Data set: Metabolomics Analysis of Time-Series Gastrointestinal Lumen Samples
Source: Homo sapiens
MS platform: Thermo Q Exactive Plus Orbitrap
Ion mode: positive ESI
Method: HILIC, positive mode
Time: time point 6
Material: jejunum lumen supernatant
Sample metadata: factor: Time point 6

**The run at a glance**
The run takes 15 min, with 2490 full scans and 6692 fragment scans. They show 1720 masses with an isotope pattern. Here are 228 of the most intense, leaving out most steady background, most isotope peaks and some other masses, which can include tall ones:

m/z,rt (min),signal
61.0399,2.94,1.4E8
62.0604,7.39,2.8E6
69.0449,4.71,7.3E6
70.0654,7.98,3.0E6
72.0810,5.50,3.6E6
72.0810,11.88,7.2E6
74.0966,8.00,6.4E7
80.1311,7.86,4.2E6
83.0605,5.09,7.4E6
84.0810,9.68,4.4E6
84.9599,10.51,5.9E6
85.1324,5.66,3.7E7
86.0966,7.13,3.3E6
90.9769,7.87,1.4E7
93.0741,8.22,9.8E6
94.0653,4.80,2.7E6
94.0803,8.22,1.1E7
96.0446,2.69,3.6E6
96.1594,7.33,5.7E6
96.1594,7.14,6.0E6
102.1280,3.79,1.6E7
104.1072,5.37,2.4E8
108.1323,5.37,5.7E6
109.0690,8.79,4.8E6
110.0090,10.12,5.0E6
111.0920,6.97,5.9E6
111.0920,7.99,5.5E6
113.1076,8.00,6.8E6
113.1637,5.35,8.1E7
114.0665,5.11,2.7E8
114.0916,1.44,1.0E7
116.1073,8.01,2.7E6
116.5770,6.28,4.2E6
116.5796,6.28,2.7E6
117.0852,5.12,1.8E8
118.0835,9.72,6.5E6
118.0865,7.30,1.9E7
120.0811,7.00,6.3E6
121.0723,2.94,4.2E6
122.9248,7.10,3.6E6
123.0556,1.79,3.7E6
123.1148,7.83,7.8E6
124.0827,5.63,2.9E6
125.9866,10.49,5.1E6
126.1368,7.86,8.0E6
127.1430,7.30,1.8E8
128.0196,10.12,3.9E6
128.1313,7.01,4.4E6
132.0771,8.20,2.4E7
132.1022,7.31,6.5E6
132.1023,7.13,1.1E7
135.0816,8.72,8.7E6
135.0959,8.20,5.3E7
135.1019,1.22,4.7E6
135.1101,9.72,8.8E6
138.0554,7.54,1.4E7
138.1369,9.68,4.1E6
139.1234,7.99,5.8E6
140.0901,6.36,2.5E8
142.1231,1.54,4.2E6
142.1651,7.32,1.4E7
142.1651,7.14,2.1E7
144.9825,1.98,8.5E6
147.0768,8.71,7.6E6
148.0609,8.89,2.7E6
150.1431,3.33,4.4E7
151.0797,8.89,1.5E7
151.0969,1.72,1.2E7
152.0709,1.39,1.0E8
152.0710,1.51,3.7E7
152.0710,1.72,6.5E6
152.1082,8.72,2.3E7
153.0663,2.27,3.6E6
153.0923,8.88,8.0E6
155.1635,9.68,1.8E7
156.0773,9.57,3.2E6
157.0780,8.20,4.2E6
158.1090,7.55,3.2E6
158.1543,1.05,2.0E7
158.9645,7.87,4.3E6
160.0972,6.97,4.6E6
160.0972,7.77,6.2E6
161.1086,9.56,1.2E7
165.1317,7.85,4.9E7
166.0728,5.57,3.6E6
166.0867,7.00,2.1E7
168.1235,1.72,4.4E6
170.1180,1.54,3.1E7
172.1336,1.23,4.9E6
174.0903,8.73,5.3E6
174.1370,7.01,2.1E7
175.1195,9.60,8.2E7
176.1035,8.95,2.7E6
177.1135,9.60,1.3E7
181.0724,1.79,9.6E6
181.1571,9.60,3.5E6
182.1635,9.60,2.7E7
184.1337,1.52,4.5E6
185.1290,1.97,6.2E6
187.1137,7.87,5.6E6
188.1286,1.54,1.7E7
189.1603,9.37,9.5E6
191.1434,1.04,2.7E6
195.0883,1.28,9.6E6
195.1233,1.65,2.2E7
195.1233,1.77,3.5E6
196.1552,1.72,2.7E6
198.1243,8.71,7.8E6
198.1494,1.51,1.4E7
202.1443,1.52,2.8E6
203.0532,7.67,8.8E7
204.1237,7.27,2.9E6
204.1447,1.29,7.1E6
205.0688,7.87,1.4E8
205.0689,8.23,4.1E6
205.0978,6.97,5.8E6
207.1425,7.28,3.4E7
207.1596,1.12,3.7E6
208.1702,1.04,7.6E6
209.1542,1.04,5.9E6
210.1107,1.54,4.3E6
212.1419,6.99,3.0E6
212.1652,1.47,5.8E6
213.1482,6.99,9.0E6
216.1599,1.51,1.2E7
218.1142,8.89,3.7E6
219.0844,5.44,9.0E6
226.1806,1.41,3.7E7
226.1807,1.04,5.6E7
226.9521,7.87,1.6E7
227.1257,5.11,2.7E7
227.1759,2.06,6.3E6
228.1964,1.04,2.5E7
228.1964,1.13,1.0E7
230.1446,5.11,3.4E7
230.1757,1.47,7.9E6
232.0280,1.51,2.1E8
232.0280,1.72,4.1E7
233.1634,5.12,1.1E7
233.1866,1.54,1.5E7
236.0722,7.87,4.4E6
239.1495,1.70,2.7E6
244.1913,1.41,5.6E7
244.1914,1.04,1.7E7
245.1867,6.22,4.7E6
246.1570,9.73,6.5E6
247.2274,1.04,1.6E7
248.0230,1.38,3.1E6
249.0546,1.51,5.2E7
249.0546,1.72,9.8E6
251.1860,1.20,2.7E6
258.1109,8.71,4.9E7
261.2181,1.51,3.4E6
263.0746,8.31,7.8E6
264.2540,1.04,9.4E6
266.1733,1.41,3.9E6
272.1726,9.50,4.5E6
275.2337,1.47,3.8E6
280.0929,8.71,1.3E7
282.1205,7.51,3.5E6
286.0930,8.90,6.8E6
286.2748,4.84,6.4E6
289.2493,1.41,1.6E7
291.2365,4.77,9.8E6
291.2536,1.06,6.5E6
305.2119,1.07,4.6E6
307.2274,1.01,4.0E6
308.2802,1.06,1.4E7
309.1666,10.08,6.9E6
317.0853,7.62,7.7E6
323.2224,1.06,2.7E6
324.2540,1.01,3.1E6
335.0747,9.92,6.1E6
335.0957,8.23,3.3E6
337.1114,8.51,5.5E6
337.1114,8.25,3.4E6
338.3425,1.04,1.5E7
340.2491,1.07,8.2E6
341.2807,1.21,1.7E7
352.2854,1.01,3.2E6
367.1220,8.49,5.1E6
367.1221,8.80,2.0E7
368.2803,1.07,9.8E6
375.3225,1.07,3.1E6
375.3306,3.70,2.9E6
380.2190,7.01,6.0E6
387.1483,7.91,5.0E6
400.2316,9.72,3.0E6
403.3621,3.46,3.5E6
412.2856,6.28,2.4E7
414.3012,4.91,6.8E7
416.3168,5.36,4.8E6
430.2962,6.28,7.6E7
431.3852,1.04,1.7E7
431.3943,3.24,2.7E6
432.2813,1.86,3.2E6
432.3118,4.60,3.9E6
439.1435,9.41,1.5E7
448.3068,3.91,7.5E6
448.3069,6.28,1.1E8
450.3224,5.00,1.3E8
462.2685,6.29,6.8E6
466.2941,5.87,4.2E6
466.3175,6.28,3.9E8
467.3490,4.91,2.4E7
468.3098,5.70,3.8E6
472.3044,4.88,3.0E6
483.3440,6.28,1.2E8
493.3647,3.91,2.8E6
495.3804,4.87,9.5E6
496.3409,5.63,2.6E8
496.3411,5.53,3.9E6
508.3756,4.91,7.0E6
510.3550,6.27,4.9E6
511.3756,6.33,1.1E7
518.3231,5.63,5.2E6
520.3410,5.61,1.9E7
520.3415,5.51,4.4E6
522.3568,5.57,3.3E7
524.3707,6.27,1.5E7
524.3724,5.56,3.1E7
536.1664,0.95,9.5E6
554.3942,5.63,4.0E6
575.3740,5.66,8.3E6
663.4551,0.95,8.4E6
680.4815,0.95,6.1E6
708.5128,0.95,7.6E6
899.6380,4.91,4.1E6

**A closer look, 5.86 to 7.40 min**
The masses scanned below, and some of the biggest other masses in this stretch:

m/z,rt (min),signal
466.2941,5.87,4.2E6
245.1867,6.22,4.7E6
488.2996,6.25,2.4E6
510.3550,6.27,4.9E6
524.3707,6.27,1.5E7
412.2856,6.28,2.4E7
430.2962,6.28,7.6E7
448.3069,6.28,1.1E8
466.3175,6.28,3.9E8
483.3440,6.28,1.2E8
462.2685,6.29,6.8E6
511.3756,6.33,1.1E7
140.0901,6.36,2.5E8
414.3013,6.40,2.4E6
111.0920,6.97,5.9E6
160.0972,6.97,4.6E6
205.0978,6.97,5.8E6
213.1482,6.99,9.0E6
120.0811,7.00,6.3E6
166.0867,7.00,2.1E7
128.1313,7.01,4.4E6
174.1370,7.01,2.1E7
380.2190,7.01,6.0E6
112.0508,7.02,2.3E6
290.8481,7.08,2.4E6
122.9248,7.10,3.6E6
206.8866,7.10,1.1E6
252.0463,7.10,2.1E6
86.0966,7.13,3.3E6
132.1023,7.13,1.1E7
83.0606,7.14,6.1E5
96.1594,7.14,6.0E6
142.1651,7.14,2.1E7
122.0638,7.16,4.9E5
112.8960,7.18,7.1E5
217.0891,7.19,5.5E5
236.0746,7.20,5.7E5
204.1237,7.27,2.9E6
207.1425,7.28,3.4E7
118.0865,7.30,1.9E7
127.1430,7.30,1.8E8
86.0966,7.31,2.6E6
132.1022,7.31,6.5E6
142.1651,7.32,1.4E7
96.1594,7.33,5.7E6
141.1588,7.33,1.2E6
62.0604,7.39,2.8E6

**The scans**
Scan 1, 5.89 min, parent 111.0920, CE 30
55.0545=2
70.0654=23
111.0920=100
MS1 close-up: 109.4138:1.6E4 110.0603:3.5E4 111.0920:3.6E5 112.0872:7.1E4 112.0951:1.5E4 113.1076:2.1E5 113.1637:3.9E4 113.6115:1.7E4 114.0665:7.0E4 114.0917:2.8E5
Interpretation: Ion formula C6H11N2+; adduct and structure open. Estimated probability 1.00.
Peaks: 55.0545 C4H7+ (C2H4N2 lost); 70.0654 C4H8N+ (C2H3N lost); 111.0920 C6H11N2+ (precursor)

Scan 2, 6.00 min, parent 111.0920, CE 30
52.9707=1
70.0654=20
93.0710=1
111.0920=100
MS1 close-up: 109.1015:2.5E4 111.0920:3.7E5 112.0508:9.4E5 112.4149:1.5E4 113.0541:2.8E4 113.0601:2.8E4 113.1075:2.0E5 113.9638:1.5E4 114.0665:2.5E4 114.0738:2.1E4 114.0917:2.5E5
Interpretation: Ion formula C6H11N2+; adduct and structure open. Estimated probability 0.99.
Peaks: 70.0654 C4H8N+ (C2H3N lost); 111.0920 C6H11N2+ (precursor)

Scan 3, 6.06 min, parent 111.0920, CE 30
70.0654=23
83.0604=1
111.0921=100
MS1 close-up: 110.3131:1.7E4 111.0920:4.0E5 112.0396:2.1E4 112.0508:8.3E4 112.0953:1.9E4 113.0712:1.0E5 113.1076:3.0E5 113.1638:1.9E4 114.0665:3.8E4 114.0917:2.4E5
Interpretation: Ion formula C6H11N2+; adduct and structure open. Estimated probability 1.00.
Peaks: 70.0654 C4H8N+ (C2H3N lost); 111.0921 C6H11N2+ (precursor)

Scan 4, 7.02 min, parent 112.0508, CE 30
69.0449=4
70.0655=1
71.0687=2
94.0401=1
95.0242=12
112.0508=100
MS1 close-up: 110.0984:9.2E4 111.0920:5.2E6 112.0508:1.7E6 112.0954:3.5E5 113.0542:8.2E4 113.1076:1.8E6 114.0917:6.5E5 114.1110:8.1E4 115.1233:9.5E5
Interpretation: Ion formula C4H6N3O+; adduct and structure open. Estimated probability 1.00.
Peaks: 69.0449 C3H5N2+ (HNCO lost); 94.0401 C4H4N3+ (H2O lost); 95.0242 C4H3N2O+ (NH3 lost); 112.0508 C4H6N3O+ (precursor)

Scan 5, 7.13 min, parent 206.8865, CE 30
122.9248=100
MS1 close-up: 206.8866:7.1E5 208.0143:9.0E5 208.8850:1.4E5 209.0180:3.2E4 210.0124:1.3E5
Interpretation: Reads as inorganic or metal-containing ion. Estimated probability 0.65.

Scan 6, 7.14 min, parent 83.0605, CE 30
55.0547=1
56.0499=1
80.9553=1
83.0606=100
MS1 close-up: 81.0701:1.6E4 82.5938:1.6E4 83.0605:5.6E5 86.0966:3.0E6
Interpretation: Ion C4H7N2+, likely [M+H]+ of C4H6N2; structure open.

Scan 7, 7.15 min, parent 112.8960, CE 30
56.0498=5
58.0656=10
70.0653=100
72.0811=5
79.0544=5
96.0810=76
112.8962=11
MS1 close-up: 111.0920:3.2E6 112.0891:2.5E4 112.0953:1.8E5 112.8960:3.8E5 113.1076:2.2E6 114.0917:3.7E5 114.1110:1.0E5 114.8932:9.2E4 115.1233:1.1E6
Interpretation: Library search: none. No formula scored well. The spectrum may be mixed.

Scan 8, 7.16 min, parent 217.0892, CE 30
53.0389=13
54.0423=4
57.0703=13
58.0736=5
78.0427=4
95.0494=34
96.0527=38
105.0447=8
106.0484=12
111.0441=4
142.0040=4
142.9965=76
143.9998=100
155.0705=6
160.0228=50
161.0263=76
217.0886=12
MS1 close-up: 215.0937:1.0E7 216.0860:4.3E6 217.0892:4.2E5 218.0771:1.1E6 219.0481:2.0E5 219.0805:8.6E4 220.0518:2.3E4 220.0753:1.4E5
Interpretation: Probably not a sample metabolite as such: magnesium adduct ion, MgC4H16N3O4Na+. Estimated probability 0.55.

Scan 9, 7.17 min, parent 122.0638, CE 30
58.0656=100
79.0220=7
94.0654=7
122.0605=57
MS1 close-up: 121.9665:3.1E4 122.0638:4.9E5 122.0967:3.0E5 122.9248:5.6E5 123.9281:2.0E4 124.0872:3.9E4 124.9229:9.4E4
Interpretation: Ion C4H12NOS+, likely [M+H]+ of C4H11NOS; structure open. Estimated probability 0.91.
Peaks: 58.0656 C3H8N+ (CH4OS lost); 79.0220 C2H7OS+ (C2H5N lost)

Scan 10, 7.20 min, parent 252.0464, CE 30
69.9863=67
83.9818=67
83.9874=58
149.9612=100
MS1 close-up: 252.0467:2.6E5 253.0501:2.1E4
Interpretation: Reads as inorganic or metal-containing ion. Estimated probability 0.65.

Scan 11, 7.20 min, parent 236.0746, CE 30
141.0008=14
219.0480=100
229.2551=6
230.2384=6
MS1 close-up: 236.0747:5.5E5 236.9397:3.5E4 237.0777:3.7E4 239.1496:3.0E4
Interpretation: Ion formula probably C12H14NO2S+. Estimated probability 0.88.
Peaks: 141.0008 C6H5O2S+ (C6H9N lost); 219.0480 C12H11O2S+ (NH3 lost)

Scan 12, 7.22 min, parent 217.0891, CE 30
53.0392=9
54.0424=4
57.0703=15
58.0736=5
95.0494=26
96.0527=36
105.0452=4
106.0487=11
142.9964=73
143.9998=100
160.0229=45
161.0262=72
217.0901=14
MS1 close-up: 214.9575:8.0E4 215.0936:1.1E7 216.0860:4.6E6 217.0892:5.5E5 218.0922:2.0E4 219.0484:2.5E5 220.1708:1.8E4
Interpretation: Probably not a sample metabolite as such: magnesium adduct ion, MgC4H16N3O4Na+. Estimated probability 0.55.

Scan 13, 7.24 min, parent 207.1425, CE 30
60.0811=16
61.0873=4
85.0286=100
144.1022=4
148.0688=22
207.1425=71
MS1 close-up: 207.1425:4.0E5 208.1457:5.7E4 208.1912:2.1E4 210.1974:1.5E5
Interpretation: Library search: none. No formula scored well. Neutral losses: C3H9N to 148.0688.

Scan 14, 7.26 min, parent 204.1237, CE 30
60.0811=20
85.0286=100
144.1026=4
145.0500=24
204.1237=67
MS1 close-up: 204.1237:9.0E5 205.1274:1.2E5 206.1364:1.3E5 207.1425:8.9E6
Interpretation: Ion formula C9H18NO4+; adduct and structure open. Estimated probability 1.00.
Peaks: 60.0811 C3H10N+ (C6H8O4 lost); 85.0286 C4H5O2+ (C5H13NO2 lost); 144.1026 C7H14NO2+ (C2H4O2 lost); 145.0500 C6H9O4+ (C3H9N lost); 204.1237 C9H18NO4+ (precursor)

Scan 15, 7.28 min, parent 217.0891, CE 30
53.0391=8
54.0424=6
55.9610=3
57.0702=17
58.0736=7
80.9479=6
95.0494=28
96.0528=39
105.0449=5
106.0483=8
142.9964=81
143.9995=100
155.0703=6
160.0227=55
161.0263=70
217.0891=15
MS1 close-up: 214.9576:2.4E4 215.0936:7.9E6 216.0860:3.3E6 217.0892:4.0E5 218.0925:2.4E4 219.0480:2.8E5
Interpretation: Probably not a sample metabolite as such: magnesium adduct ion, MgC4H16N3O4Na+. Estimated probability 0.55.

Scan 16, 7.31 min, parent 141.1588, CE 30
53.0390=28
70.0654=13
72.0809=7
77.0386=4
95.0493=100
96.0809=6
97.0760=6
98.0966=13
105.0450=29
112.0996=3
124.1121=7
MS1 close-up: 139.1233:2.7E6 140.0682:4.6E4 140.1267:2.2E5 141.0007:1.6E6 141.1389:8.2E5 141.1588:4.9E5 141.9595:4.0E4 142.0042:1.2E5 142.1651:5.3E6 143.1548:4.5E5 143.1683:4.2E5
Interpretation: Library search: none. No formula scored well. The spectrum may be mixed.

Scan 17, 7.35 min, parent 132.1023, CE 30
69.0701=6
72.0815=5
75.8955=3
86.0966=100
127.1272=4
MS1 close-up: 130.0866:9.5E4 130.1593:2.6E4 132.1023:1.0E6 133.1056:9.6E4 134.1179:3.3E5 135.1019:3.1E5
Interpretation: [M+H]+ of C6H13NO2; a weak lead is Leucine, CC(C)CC(N)C(=O)O or something close to it. Estimated probability 0.55.
Peaks: 69.0701 C5H9+ (CH5NO2 lost); 72.0815 C4H10N+ (C2H4O2 lost); 86.0966 C5H12N+ (CH2O2 lost)

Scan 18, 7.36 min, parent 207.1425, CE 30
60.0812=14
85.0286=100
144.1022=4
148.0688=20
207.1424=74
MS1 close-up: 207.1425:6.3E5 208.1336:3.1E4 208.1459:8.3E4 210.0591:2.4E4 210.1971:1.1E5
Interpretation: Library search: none. No formula scored well. Neutral losses: C3H9N to 148.0688.

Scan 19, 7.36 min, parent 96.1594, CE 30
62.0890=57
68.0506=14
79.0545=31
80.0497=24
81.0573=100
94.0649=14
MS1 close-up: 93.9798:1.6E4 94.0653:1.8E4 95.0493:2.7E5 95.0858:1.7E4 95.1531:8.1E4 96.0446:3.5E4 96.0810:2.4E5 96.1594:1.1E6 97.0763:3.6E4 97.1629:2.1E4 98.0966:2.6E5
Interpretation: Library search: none. No formula scored well.

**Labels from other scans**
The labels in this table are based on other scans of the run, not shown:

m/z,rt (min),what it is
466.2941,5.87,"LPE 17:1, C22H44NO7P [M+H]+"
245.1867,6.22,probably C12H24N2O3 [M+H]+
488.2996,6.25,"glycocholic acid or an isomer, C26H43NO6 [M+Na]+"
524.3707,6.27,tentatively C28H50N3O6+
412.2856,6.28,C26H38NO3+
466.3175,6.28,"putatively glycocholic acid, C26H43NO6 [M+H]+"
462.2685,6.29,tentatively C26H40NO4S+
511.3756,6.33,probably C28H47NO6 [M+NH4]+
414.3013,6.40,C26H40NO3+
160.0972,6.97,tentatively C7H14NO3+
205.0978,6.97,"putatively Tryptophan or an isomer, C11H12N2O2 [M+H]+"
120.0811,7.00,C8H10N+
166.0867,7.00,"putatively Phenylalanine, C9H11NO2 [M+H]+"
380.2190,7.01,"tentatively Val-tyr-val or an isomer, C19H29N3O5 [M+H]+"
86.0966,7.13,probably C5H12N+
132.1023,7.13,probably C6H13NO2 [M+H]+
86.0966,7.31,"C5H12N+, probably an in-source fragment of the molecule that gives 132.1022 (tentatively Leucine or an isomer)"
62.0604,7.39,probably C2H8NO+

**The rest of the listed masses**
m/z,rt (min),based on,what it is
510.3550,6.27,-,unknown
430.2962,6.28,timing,probably [M+H-2H2O]+ of the molecule that gives 466.3175 (putatively glycocholic acid)
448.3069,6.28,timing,probably [M+H-H2O]+ of the molecule that gives 466.3175 (putatively glycocholic acid)
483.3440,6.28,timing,probably [M+NH4]+ of the molecule that gives 466.3175 (putatively glycocholic acid)
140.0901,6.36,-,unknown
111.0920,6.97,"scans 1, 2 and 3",C6H11N2+
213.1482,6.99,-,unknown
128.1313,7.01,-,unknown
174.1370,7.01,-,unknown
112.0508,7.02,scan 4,C4H6N3O+
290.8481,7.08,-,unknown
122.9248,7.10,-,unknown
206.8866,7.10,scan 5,probably an inorganic or metal-containing ion
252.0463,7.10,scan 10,probably an inorganic or metal-containing ion
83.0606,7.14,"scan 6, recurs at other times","probably C4H6N2 [M+H]+ (perhaps background, or a peak's tail)"
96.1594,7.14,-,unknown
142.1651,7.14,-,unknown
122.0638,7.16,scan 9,probably C4H11NOS [M+H]+
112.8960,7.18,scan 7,unknown
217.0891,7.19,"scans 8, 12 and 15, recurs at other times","probably a magnesium adduct ion (perhaps background, or a peak's tail)"
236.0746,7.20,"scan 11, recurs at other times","tentatively C12H14NO2S+ (perhaps background, or a peak's tail)"
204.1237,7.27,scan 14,C9H18NO4+
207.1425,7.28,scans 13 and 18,unknown
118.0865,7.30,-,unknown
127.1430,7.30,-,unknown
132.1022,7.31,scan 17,"tentatively Leucine or an isomer, C6H13NO2 [M+H]+"
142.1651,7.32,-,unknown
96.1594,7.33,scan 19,unknown
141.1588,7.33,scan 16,unknown

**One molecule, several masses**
- At 6.28 min, 4 masses probably come from one molecule, putatively glycocholic acid (C26H43NO6): 466.3175 [M+H]+, 483.3440 [M+NH4]+, 448.3069 [M+H-H2O]+ and 430.2962 [M+H-2H2O]+.
- At 7.31 min, 2 masses probably come from one molecule, tentatively Leucine or an isomer (C6H13NO2): 132.1022 [M+H]+ and 86.0966 fragment.